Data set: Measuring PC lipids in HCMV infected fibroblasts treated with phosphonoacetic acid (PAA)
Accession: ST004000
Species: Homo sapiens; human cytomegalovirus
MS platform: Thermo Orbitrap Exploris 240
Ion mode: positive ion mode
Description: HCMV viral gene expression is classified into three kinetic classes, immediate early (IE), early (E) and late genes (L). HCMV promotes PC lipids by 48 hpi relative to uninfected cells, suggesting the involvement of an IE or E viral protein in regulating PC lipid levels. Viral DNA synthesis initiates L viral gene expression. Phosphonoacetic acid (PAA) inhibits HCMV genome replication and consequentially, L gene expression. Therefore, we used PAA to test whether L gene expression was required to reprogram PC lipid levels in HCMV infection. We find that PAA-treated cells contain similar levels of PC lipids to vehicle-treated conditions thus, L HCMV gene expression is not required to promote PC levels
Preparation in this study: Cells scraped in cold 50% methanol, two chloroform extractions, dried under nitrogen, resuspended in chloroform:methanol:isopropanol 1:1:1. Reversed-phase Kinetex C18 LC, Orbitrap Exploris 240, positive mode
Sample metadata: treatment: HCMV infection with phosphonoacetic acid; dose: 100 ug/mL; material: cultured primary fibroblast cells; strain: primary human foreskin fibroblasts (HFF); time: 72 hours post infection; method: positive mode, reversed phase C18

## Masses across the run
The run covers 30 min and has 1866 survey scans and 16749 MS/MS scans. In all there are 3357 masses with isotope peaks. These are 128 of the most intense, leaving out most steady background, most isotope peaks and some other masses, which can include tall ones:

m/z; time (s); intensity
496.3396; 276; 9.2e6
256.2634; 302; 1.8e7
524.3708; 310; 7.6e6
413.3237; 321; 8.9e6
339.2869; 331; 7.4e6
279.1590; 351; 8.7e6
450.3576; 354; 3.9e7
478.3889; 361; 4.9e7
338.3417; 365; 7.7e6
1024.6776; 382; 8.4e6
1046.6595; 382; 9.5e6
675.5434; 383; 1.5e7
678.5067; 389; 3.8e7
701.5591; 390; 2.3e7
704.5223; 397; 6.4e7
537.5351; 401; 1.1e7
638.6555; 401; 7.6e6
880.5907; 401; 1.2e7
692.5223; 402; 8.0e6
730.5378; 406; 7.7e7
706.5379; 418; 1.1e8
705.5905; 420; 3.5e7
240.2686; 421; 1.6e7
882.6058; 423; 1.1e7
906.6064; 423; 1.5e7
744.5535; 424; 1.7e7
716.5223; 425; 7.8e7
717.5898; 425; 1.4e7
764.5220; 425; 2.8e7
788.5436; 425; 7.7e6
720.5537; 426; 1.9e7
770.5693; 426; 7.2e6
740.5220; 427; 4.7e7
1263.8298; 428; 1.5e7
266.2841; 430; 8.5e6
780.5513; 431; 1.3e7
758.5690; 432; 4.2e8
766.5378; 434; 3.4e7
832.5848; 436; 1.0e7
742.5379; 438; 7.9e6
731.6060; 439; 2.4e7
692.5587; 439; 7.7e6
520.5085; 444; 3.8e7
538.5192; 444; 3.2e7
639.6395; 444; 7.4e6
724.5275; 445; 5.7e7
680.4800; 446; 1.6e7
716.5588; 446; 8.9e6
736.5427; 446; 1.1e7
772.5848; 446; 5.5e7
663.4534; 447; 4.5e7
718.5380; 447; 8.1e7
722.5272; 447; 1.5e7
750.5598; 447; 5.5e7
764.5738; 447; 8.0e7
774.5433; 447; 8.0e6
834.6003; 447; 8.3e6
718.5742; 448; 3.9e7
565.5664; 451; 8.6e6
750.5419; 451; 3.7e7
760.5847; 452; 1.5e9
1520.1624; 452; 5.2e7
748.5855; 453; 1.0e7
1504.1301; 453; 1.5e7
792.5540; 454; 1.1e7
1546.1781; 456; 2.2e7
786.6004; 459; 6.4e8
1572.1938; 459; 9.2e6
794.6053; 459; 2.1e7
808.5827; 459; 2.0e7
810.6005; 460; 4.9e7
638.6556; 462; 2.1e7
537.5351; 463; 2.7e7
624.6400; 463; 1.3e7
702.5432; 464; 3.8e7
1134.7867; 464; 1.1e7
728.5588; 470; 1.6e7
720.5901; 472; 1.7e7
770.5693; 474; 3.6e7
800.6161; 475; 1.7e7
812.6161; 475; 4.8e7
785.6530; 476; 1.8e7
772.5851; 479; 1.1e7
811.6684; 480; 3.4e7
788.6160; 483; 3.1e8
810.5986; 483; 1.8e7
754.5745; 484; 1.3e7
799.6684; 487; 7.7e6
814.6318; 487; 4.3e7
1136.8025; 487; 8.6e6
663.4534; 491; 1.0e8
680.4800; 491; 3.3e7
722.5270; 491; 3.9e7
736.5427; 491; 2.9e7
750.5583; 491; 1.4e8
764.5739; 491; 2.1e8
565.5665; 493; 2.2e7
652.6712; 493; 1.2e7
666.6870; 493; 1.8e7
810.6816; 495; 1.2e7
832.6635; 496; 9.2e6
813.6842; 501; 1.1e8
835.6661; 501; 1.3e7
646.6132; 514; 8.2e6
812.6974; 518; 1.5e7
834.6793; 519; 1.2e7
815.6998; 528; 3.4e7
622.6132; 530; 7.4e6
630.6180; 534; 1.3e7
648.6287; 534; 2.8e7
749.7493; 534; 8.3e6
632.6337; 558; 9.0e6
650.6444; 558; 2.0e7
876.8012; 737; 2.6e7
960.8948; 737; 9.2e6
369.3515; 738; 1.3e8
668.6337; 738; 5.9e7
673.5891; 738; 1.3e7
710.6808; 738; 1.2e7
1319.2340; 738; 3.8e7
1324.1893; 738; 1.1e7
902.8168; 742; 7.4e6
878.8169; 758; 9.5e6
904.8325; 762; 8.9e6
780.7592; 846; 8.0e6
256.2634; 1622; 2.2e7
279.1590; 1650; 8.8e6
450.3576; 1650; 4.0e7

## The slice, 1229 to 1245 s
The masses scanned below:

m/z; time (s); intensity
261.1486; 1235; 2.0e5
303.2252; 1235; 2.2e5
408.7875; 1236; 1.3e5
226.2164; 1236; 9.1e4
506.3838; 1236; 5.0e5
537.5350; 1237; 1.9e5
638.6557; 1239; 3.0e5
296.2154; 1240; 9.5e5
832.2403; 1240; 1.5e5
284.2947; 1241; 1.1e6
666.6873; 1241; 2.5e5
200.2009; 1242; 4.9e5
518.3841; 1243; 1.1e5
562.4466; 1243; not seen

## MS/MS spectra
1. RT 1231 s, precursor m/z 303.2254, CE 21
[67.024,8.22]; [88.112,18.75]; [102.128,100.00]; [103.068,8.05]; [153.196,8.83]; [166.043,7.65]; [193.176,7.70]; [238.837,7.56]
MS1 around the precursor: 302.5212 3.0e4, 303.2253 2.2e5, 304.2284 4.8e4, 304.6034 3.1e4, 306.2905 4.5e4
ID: Formula: undetermined. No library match.

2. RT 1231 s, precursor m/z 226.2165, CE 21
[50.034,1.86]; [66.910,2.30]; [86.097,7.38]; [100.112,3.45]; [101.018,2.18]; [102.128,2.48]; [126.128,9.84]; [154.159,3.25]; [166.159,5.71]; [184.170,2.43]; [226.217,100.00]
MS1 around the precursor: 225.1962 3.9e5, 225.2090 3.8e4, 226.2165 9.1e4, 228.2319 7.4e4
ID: Best ion formula, uncertain: C14H28NO+.
Fragment ions:
86.097 C5H12N+
100.112 C6H14N+
102.128 C6H16N+
126.128 C8H16N+
154.159 C10H20N+
166.159 C11H20N+
184.170 C11H22NO+
226.217 C14H28NO+ (precursor)

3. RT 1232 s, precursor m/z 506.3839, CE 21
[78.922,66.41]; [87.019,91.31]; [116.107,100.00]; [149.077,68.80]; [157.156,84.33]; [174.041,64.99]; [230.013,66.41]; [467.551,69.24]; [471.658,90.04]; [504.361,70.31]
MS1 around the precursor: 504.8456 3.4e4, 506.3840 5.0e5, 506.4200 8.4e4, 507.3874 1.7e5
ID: Best ion formula, uncertain: C30H52NO5+. Much of the strong signal is not assigned to this ion.

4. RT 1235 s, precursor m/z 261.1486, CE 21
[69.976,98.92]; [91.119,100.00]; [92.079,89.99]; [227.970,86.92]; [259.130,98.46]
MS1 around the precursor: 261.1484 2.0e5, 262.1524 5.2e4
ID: Composition C16H21O3+; not identified further. Another ion of the same compound would help confirm this.

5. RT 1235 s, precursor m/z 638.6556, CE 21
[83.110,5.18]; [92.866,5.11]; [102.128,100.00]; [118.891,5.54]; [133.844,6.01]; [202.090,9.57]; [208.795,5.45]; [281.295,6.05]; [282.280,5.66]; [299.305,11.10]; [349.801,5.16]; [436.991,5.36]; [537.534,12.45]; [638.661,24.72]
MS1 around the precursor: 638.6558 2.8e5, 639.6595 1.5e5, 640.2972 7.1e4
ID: Formula candidates: C40H84N3O2+ 0.31. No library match.

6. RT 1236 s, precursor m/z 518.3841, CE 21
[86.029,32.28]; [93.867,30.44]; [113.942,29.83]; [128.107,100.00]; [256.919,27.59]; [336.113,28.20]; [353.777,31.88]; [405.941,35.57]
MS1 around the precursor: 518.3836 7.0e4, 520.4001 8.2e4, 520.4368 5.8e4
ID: Best ion formula, uncertain: C31H52NO5+. Much of the strong signal is not assigned to this ion.

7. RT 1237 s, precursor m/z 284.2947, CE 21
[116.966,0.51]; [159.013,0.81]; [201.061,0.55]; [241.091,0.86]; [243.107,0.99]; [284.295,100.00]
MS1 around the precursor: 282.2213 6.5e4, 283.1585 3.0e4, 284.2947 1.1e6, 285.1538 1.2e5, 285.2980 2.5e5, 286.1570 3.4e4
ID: Composition C18H38NO+; not identified further. Possibly formed in the source.

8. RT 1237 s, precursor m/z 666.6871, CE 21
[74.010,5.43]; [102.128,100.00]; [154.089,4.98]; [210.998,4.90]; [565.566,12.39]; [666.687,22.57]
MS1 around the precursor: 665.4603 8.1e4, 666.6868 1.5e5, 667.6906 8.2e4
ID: Formula candidates: C42H88N3O2+ 0.29. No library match.

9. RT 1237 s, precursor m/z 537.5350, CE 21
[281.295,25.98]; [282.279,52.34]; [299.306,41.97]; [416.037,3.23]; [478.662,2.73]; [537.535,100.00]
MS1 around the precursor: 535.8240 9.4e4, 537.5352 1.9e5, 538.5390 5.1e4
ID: [M+H]+ of C34H68N2O2; probably N-[2-(hexadecanoylamino)ethyl]hexadecanamide, CCCCCCCCCCCCCCCC(=O)NCCNC(=O)CCCCCCCCCCCCCCC or a near isomer. Likely class: Fatty Acyls.
Fragment ions:
281.295 C18H37N2+
282.279 C18H36NO+
299.306 C18H39N2O+
537.535 C34H69N2O2+ (precursor)

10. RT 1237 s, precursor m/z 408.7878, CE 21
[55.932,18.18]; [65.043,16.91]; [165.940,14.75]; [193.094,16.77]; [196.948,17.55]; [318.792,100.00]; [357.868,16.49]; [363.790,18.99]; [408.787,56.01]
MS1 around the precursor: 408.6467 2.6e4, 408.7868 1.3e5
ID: Reads as inorganic or metal-containing ion.

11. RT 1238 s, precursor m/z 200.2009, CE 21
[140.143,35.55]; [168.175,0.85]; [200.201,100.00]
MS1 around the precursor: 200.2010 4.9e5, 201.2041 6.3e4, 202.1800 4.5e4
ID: Ion C12H26NO+, likely [M+H]+ of C12H25NO; structure open.
Fragment ions:
140.143 C9H18N+
200.201 C12H26NO+ (precursor)

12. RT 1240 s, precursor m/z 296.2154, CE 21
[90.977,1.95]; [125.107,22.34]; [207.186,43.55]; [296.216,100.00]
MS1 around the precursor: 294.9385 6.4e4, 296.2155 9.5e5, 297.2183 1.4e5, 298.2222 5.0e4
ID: Formula candidates: C16H30N3S+ 0.76. Under C16H30N3S+: peaks explained: 207.186 C13H23N2+, 125.107 C7H13N2+. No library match.

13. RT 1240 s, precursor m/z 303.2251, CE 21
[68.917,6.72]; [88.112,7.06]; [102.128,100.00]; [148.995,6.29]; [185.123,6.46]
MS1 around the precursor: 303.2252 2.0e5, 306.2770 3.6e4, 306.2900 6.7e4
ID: Formula: undetermined. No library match.

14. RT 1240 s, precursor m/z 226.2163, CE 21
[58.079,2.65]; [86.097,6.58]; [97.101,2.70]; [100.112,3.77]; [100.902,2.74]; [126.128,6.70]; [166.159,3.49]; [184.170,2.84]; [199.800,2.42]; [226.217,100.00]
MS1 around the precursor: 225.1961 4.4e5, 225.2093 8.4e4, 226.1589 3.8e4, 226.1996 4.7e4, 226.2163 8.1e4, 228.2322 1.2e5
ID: Best ion formula, uncertain: C14H28NO+. The spectrum may be mixed.
Fragment ions:
86.097 C5H12N+
97.101 C7H13+
100.112 C6H14N+
126.128 C8H16N+
166.159 C11H20N+
184.170 C11H22NO+
226.217 C14H28NO+ (precursor)

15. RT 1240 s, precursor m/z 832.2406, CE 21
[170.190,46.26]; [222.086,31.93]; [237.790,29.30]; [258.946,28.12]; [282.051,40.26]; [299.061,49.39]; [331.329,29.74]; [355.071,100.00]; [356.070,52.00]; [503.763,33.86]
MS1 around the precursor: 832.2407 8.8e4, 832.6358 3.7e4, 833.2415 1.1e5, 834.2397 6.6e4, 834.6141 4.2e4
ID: Reads as siloxane background ion. A better scan would help confirm this.

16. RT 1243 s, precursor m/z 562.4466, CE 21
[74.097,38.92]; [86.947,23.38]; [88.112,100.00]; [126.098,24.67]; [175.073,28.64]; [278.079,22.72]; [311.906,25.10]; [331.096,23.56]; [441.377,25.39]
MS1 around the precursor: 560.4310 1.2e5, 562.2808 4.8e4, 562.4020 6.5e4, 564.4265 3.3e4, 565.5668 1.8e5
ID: Formula: undetermined. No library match.

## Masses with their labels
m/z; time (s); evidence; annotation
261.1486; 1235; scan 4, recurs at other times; probably C16H21O3+ (perhaps background, or a peak's tail)
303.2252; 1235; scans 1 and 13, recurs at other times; unlabelled (perhaps background, or a peak's tail)
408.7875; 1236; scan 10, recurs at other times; probably an inorganic or metal-containing ion (perhaps background, or a peak's tail)
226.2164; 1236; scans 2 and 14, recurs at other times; tentatively C14H28NO+ (perhaps background, or a peak's tail)
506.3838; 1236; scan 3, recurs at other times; tentatively C30H52NO5+ (the spectrum may be mixed) (perhaps background, or a peak's tail)
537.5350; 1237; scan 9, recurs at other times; likely N-[2-(hexadecanoylamino)ethyl]hexadecanamide or an isomer, C34H68N2O2 [M+H]+, usually a lab contaminant (perhaps background, or a peak's tail)
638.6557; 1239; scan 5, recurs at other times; unlabelled (perhaps background, or a peak's tail)
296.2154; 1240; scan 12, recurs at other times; unlabelled (perhaps background, or a peak's tail)
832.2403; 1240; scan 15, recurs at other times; probably a siloxane background ion (perhaps background, or a peak's tail)
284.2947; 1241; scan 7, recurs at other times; probably C18H38NO+ (perhaps background, or a peak's tail)
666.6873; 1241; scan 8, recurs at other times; unlabelled (perhaps background, or a peak's tail)
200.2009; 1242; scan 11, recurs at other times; probably C12H25NO [M+H]+ (perhaps background, or a peak's tail)
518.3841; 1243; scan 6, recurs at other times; tentatively C31H52NO5+ (the spectrum may be mixed) (perhaps background, or a peak's tail)
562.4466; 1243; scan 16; unlabelled